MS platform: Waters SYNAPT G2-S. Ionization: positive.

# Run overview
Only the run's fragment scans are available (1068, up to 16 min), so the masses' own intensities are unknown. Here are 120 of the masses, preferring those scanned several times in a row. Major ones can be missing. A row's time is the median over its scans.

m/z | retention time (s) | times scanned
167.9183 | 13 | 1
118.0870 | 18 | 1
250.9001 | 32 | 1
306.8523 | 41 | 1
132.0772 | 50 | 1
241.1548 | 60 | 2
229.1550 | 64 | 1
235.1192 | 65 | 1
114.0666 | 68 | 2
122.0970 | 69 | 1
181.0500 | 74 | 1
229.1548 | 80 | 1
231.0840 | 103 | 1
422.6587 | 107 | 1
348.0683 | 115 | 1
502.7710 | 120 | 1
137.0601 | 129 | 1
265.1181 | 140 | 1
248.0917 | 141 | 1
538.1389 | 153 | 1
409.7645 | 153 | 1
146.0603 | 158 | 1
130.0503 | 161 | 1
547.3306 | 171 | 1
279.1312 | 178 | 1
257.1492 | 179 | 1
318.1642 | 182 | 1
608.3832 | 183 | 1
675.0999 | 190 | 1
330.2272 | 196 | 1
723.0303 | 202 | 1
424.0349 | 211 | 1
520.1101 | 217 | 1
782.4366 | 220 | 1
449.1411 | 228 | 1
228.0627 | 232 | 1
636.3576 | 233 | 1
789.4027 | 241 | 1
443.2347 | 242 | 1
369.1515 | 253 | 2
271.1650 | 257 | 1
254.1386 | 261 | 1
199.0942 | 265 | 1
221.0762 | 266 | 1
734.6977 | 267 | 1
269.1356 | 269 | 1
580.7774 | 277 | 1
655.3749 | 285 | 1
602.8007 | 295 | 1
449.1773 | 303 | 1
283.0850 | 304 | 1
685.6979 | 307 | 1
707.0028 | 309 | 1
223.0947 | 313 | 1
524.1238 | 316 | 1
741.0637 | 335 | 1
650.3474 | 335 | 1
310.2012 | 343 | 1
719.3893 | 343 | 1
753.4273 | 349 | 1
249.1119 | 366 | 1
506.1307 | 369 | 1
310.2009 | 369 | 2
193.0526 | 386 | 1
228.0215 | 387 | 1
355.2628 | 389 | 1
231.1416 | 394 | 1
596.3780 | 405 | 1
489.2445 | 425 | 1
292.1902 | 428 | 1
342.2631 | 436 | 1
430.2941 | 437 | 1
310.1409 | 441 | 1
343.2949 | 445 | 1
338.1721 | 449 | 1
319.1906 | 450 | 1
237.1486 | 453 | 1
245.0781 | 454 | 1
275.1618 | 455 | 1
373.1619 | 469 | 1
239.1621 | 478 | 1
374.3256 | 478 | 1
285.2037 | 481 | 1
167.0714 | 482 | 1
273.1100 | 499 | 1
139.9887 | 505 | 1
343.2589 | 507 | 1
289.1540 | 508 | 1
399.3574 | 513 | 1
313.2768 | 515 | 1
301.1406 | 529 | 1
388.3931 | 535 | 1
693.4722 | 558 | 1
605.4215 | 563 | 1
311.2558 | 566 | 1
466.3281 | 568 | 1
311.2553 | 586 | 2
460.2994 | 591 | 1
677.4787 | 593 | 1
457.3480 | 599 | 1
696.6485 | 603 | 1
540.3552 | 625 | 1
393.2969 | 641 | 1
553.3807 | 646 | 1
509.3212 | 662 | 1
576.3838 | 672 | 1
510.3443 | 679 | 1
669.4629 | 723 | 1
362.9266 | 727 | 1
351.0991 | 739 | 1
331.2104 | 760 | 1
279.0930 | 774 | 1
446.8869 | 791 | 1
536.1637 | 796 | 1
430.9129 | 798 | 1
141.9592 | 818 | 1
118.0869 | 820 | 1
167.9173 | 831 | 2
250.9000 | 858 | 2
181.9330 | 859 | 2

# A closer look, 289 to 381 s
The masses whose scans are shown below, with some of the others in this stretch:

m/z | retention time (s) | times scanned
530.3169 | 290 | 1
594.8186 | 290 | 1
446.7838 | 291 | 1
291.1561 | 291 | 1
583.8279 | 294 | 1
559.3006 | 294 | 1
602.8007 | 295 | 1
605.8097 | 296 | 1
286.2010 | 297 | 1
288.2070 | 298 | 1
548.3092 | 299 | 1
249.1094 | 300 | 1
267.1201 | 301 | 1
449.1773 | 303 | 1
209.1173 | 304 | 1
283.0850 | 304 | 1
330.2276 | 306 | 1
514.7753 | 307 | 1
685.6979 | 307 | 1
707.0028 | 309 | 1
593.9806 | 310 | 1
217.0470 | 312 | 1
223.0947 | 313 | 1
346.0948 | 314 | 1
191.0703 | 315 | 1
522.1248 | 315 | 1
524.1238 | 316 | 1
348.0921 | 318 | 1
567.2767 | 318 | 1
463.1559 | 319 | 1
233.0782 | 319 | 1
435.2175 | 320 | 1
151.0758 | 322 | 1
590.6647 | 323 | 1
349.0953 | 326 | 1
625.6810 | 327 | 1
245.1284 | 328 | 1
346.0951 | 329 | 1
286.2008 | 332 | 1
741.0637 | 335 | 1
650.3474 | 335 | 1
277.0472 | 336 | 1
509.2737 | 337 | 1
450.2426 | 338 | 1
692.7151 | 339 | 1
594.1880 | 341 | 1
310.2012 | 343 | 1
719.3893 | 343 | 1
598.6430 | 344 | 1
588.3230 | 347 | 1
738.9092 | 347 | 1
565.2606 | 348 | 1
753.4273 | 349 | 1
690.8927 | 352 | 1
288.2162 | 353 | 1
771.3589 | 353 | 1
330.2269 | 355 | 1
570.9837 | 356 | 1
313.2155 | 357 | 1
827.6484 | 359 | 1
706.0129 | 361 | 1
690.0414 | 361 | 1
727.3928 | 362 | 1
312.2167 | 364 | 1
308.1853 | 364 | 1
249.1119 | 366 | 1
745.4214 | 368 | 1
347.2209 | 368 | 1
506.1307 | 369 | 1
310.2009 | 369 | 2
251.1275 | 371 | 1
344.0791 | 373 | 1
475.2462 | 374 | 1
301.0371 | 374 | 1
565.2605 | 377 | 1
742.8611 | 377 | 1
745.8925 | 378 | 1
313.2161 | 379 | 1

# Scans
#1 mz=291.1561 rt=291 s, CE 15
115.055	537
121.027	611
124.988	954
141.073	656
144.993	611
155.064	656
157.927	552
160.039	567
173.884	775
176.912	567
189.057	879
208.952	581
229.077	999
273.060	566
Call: Ion formula C15H24NaO4+; adduct and structure open. Another ion of the same compound would help confirm this. Some main peaks are unassigned, so the spectrum may be mixed.

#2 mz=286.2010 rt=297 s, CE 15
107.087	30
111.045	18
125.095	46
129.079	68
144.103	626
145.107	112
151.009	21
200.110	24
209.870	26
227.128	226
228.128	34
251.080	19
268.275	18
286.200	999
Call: Ion formula C15H28NO4+; adduct and structure open.
Assigned peaks: m/z 286.200 precursor; m/z 227.128 C12H19O4+ (C3H9N lost); m/z 144.103 C7H14NO2+; m/z 125.095 C8H13O+; m/z 107.087 C8H11+

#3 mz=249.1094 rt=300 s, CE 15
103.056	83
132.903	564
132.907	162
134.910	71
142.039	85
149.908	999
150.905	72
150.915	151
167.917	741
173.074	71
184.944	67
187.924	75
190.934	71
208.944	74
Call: Ion formula probably C12H18NaO4+. Another ion of the same compound would help confirm this. Some main peaks are unassigned, so the spectrum may be mixed.

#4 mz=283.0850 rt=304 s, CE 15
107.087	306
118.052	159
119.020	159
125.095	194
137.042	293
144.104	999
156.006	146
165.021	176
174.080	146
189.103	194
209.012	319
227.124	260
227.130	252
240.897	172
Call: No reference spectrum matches. No formula scored well. Small ions: 107.087 C8H11+.

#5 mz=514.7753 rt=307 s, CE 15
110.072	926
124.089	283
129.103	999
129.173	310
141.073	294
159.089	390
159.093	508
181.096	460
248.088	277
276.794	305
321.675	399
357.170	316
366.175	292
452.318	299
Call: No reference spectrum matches. No formula scored well. Small ions: 129.103 C6H13N2O+. The spectrum may be mixed.

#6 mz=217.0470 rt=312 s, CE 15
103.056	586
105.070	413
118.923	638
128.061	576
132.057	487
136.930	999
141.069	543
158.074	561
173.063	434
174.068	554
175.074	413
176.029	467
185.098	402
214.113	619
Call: Ion formula probably C10H10NaO4+. Another ion of the same compound would help confirm this. Some main peaks are unassigned, so the spectrum may be mixed.

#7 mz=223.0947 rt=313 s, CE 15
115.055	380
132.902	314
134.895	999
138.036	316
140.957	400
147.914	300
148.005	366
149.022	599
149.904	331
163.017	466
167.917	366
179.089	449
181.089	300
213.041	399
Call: Ion formula probably C12H15O4+. This scan alone may not settle the call. Some main peaks are unassigned, so the spectrum may be mixed.

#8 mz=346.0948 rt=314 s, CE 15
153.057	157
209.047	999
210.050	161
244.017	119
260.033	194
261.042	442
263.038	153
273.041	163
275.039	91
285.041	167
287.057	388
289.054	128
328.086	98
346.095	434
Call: C17H17ClN3O3+; most likely C17H16ClN3O3 as [M+H]+. No structure assigned. Class: Benzoxazines.
Assigned peaks: m/z 346.095 precursor; m/z 328.086 C17H15ClN3O2+ (H2O lost); m/z 287.057 C15H12ClN2O2+ (C2H5NO lost); m/z 285.041 C15H10ClN2O2+ (C2H7NO lost); m/z 275.039 C17H8ClN2+; m/z 273.041 C14H10ClN2O2+ (C3H7NO lost); m/z 263.038 C16H8ClN2+; m/z 261.042 C13H10ClN2O2+ (C4H7NO lost); m/z 244.017 C13H7ClNO2+; m/z 209.047 C10H10ClN2O+

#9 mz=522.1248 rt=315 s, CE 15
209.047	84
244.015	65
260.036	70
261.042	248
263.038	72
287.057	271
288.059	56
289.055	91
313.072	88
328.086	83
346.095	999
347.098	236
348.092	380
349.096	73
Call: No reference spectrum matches. Candidate ion formulas, none certain: C23H24NO13+, score 0.60; C15H30N3O13P2+, score 0.15. Assuming C23H24NO13+: fragment formulas: 348.092 C13H18NO10+, 346.095 C17H16NO7+, 313.072 C17H13O6+, 289.055 C11H13O9+, 263.038 C9H11O9+. Precursor loses C6H8O6 to 346.095.

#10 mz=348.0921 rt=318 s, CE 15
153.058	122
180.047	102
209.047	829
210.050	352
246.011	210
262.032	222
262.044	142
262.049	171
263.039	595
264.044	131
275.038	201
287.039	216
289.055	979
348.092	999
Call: Ion formula probably C17H17ClN3O3+. The selected precursor is its M+2 isotope peak.

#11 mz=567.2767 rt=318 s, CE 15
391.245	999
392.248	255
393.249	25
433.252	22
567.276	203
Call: C27H44NaO11+; most likely C27H44O11 as [M+Na]+. No structure assigned.
Assigned peaks: m/z 567.276 precursor; m/z 391.245 C21H36NaO5+

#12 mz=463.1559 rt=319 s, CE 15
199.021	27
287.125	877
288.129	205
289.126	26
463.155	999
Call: C21H28NaO10+; most likely C21H28O10 as [M+Na]+. No structure assigned.
Possible structures for C21H28O10 [M+Na]+ (probability): gamma-CEHC glucuronide, Cc1c(OC2OC(C(=O)O)C(O)C(O)C2O)cc2c(c1C)OC(C)(CCC(=O)O)CC2, p=0.44; other, p=0.56
Assigned peaks: m/z 463.155 precursor; m/z 287.125 C15H20NaO4+

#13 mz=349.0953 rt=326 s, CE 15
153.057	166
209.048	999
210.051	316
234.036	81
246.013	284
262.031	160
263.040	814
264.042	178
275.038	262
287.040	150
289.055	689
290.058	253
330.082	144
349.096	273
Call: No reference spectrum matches. Candidate ion formulas, none certain: C15H17N4O4S+, score 0.27.

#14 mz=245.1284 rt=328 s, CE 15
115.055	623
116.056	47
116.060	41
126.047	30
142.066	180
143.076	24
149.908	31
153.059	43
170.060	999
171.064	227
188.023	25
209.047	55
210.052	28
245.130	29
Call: C14H17N2O2+; most likely C14H16N2O2 as [M+H]+. No structure assigned.
Assigned peaks: m/z 245.130 precursor; m/z 170.060 C11H8NO+ (C3H9NO lost); m/z 142.066 C10H8N+; m/z 115.055 C9H7+

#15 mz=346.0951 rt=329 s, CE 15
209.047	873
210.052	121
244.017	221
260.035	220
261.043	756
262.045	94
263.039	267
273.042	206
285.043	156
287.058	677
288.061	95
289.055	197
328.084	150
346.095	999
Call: C17H17ClN3O3+; most likely C17H16ClN3O3 as [M+H]+. No structure assigned.
Assigned peaks: m/z 346.095 precursor; m/z 328.084 C17H15ClN3O2+ (H2O lost); m/z 287.058 C15H12ClN2O2+ (C2H5NO lost); m/z 285.043 C15H10ClN2O2+ (C2H7NO lost); m/z 273.042 C14H10ClN2O2+ (C3H7NO lost); m/z 263.039 C16H8ClN2+; m/z 261.043 C13H10ClN2O2+ (C4H7NO lost); m/z 244.017 C13H7ClNO2+; m/z 209.047 C10H10ClN2O+

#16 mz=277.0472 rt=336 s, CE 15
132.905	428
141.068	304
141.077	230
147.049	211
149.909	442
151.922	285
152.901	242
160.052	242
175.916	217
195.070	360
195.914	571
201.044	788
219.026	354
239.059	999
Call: Ion formula C15H10NaO4+; adduct and structure open. Another ion of the same compound would help confirm this. Some main peaks are unassigned, so the spectrum may be mixed.

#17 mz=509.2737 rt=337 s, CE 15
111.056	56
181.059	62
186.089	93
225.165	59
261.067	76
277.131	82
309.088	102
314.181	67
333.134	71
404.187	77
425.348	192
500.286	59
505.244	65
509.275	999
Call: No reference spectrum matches. No formula scored well. Small ions: 111.056 C5H7N2O+.

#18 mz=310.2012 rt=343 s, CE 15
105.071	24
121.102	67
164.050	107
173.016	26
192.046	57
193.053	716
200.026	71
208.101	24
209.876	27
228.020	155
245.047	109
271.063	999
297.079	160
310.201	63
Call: Ion formula probably C17H28NO4+. Some main peaks are unassigned, so the spectrum may be mixed.

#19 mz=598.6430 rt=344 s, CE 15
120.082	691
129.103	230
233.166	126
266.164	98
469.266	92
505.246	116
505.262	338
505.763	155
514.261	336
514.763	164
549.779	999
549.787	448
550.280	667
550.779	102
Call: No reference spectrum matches. No formula scored well. Small ions: 129.103 C6H13N2O+, 120.082 C8H10N+. Commonly read as 120.082 (phenylalanine immonium), though other structures fit. The spectrum may be mixed.

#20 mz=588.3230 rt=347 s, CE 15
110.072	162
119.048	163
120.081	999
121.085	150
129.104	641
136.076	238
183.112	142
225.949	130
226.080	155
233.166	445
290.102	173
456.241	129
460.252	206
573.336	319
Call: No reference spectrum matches. No formula scored well. Small ions: 120.081 C8H10N+. Commonly read as 120.081 (phenylalanine immonium), though other structures fit.

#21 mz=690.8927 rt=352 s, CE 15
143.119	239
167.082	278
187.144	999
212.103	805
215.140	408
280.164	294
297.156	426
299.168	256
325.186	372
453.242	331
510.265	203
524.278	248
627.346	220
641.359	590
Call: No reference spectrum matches. No formula scored well. Small ions: 143.119 C7H15N2O+. The spectrum may be mixed.

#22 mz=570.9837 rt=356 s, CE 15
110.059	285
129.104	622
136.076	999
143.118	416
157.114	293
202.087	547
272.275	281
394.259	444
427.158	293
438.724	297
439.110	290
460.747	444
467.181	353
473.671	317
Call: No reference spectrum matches. No formula scored well. Small ions: 129.104 C6H13N2O+. The spectrum may be mixed.

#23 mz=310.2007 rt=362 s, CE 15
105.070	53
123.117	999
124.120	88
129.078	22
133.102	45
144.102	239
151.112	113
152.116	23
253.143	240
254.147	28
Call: Ion formula C17H28NO4+; adduct and structure open.
Assigned peaks: m/z 253.143 C14H21O4+ (C3H7N lost); m/z 151.112 C10H15O+; m/z 144.102 C7H14NO2+; m/z 133.102 C10H13+; m/z 123.117 C9H15+; m/z 105.070 C8H9+

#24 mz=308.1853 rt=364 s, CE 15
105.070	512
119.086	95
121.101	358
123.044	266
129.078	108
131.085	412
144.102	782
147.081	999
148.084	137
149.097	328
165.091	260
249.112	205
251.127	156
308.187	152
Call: C17H26NO4+; most likely C17H25NO4 as [M+H]+. No structure assigned.
Assigned peaks: m/z 308.187 precursor; m/z 251.127 C14H19O4+ (C3H7N lost); m/z 249.112 C14H17O4+ (C3H9N lost); m/z 165.091 C10H13O2+; m/z 149.097 C10H13O+; m/z 147.081 C10H11O+; m/z 144.102 C7H14NO2+; m/z 131.085 C10H11+; m/z 123.044 C7H7O2+; m/z 121.101 C9H13+; m/z 119.086 C9H11+; m/z 105.070 C8H9+

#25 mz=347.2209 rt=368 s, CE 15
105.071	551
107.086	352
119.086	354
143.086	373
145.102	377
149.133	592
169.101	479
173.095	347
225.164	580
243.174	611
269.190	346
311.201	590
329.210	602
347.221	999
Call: C21H31O4+; most likely C21H30O4 as [M+H]+. No structure assigned.
Possible structures (probability): CC12CCCC=C1CCC1C2C(=O)CC2(C)C1CCC2(O)C(=O)CO as [M+H]+, p=0.16; Tetrahydrocortisone, CC12CCC(O)CC1CCC1C2C(=O)CC2(C)C1CCC2(O)C(=O)CO as [M+H-H2O]+, p=0.15; CC1CCC(O)(C(=O)CO)CCC=C2C1CCC1=CC(=O)CCC12C as [M+H]+, p=0.05; other, p=0.64
Assigned peaks: m/z 347.221 precursor; m/z 329.210 C21H29O3+ (H2O lost); m/z 311.201 C21H27O2+ (2 H2O lost); m/z 269.190 C19H25O+ (C2H6O3 lost); m/z 243.174 C17H23O+; m/z 225.164 C17H21+; m/z 173.095 C12H13O+; m/z 169.101 C13H13+; m/z 149.133 C11H17+; m/z 145.102 C11H13+; m/z 143.086 C11H11+; m/z 119.086 C9H11+; m/z 107.086 C8H11+; m/z 105.071 C8H9+

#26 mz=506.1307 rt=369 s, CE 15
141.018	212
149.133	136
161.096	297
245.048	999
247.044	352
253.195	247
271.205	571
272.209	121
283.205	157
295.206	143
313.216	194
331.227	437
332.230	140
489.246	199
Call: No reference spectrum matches. No formula scored well. Small ions: 149.133 C11H17+.

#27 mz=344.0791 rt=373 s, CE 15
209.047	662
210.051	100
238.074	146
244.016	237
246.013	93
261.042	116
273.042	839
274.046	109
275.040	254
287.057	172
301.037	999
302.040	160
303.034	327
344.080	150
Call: Reads as metal adduct ion.

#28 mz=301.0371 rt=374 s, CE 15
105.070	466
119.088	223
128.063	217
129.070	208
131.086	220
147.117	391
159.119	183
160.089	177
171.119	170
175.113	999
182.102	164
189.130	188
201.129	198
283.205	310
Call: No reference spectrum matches. No formula scored well. Small ions: 131.086 C10H11+, 105.070 C8H9+.

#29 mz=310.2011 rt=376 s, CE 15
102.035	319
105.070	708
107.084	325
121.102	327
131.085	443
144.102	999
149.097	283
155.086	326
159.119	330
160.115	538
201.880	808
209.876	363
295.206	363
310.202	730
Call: Ion formula probably C17H28NO4+.
Assigned peaks: m/z 310.202 precursor; m/z 155.086 C12H11+; m/z 149.097 C10H13O+; m/z 144.102 C7H14NO2+; m/z 131.085 C10H11+; m/z 121.102 C9H13+; m/z 107.084 C8H11+; m/z 105.070 C8H9+; m/z 102.035 C7H4N+

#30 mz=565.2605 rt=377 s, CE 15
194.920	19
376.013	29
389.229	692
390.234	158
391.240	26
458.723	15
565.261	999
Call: C27H42NaO11+; most likely C27H42O11 as [M+Na]+. No structure assigned.
Possible structures for C27H42O11 [M+Na]+ (probability): Cortolone-3-glucuronide, CC12CC(OC3OC(C(=O)O)C(O)C(O)C3O)CCC1CCC1C2C(=O)CC2(C)C1CCC2(O)C(O)CO, p=0.21; CC12CCC(O)CC1CCC1C2C(O)CC2(C)C1CCC2(O)C(=O)COC1OC(C(=O)O)C(O)C(O)C1O, p=0.11; CC12CCC(OC3OC(C(=O)O)C(O)C(O)C3O)CC1CCC1C2C(O)CC2(C)C1CCC2(O)C(=O)CO, p=0.08; CC12CC(=O)C(OC3OC(C(=O)O)C(O)C(O)C3O)CC1CCC1C2C(O)CC2(C)C1CCC2(O)CCO, p=0.05; other, p=0.55
Assigned peaks: m/z 565.261 precursor; m/z 389.229 C21H34NaO5+

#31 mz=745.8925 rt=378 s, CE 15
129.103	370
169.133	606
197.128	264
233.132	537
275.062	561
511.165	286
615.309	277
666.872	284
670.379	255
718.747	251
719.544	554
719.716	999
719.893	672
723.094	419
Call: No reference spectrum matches. No formula scored well. Small ions: 129.103 C6H13N2O+. The spectrum may be mixed.

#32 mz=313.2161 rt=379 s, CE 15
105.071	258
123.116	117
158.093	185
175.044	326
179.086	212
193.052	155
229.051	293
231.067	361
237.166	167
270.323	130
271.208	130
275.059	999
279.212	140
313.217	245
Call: Ion formula probably C21H29O2+. Some main peaks are unassigned, so the spectrum may be mixed.

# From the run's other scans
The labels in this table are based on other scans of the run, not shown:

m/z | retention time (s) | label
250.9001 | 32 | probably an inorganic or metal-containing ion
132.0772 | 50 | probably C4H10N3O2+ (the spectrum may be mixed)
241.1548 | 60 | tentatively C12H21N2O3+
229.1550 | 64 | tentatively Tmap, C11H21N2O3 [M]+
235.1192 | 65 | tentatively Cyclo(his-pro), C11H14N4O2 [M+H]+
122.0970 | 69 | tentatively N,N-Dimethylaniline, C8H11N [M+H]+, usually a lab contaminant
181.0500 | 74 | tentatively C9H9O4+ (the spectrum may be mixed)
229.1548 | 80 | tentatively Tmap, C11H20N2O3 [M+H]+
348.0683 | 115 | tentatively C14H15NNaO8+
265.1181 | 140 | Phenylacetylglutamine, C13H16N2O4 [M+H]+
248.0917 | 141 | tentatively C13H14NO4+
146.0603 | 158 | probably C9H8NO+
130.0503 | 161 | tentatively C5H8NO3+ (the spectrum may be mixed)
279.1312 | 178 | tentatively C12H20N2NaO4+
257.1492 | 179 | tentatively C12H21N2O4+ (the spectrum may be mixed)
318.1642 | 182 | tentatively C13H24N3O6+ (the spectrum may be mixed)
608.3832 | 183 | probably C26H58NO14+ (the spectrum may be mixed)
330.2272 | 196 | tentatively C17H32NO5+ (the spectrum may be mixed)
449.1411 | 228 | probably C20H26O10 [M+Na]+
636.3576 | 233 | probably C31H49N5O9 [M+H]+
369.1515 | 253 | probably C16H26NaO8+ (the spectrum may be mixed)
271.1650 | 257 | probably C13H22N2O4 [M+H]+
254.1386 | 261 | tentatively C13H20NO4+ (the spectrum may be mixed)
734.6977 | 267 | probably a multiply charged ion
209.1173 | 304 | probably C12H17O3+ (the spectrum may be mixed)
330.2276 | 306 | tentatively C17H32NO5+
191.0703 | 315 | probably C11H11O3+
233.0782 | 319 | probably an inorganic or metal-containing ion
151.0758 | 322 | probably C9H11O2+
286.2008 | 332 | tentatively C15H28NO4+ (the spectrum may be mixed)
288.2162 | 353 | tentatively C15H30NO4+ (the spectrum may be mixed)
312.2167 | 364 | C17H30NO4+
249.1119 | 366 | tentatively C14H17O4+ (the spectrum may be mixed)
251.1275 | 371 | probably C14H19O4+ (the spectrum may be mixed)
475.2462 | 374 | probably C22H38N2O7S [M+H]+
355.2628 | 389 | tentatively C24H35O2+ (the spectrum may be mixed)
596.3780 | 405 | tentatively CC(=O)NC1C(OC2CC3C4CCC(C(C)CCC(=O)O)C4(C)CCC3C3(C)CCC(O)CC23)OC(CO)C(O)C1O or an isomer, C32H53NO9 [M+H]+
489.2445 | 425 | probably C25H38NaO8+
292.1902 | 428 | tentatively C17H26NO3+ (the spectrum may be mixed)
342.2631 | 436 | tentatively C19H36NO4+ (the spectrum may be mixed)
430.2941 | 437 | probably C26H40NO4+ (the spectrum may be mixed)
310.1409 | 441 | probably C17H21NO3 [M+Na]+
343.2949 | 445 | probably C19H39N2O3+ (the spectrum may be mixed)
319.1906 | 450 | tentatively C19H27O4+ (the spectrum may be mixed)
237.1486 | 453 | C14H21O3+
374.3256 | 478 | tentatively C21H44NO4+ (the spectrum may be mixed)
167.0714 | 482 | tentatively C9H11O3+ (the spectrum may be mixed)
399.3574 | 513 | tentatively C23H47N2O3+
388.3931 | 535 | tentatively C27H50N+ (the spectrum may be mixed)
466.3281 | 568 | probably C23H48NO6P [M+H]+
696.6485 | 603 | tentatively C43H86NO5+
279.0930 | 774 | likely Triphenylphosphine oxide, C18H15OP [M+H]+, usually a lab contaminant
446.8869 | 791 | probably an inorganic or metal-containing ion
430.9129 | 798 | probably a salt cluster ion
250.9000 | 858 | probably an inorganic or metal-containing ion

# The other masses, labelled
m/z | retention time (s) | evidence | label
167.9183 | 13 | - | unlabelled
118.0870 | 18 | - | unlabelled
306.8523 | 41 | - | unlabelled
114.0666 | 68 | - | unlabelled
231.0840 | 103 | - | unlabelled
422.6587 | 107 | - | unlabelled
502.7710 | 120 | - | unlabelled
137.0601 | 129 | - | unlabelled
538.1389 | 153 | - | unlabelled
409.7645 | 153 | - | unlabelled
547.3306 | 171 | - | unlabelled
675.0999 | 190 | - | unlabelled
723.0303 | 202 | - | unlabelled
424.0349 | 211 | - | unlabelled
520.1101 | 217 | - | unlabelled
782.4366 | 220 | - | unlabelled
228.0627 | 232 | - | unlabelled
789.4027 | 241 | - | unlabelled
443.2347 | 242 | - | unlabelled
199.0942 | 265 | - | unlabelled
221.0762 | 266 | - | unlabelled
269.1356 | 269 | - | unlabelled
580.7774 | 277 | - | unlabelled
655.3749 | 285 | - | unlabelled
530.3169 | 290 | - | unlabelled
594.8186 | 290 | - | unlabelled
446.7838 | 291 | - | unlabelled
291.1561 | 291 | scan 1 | probably C15H24NaO4+ (the spectrum may be mixed)
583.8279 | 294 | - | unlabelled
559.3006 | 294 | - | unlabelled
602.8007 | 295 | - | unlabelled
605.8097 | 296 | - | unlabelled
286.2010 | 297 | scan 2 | C15H28NO4+
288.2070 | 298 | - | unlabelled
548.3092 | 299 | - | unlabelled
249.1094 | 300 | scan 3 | tentatively C12H18NaO4+ (the spectrum may be mixed)
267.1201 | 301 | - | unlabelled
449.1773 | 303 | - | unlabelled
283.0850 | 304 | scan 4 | unlabelled
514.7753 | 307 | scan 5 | unlabelled
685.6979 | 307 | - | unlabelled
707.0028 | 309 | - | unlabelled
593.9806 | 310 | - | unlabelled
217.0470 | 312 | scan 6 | tentatively C10H10NaO4+ (the spectrum may be mixed)
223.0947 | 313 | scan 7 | tentatively C12H15O4+ (the spectrum may be mixed)
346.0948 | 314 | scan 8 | probably C17H16ClN3O3 [M+H]+
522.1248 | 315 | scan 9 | unlabelled
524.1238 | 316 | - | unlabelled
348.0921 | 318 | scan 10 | perhaps an isotope peak of C17H17ClN3O3+
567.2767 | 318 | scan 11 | probably C27H44O11 [M+Na]+
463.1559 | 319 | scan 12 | probably C21H28O10 [M+Na]+
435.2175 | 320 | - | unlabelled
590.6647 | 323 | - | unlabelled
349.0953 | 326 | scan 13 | unlabelled
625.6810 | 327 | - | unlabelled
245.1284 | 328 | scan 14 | probably C14H16N2O2 [M+H]+
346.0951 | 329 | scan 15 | probably C17H16ClN3O3 [M+H]+
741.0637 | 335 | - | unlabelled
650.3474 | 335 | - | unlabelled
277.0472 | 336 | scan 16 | probably C15H10NaO4+ (the spectrum may be mixed)
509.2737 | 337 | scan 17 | unlabelled
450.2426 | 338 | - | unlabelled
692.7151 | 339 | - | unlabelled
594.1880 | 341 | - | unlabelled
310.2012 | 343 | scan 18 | tentatively C17H28NO4+ (the spectrum may be mixed)
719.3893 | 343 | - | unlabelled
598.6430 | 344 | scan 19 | unlabelled
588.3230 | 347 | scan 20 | unlabelled
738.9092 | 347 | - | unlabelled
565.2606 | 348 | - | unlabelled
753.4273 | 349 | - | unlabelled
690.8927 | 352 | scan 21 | unlabelled
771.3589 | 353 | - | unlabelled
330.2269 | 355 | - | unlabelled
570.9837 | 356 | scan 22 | unlabelled
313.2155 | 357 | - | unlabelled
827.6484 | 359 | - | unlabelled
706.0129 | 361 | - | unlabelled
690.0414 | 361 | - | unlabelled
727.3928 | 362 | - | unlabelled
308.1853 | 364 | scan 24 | probably C17H25NO4 [M+H]+
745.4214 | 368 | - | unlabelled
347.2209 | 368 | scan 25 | probably C21H30O4 [M+H]+
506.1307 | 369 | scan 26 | unlabelled
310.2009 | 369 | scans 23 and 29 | C17H28NO4+
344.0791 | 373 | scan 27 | probably a metal adduct ion
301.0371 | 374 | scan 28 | unlabelled
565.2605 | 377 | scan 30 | probably C27H42O11 [M+Na]+
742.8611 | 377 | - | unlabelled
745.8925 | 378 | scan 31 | unlabelled
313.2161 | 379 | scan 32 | tentatively C21H29O2+ (the spectrum may be mixed)
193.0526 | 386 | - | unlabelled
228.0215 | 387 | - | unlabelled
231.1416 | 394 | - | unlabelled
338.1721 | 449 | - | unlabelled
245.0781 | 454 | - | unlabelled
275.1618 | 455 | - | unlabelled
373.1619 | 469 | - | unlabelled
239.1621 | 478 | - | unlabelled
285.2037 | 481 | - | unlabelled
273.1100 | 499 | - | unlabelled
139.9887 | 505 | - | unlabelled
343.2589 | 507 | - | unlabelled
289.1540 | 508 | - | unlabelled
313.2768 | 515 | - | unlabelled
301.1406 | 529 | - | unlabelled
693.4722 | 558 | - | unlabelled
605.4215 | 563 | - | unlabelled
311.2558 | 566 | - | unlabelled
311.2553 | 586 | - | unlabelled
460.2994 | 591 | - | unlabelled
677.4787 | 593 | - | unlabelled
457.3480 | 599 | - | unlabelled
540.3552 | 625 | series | probably a PEG-type polymer or detergent, in a series 44.026 Da apart in neutral mass
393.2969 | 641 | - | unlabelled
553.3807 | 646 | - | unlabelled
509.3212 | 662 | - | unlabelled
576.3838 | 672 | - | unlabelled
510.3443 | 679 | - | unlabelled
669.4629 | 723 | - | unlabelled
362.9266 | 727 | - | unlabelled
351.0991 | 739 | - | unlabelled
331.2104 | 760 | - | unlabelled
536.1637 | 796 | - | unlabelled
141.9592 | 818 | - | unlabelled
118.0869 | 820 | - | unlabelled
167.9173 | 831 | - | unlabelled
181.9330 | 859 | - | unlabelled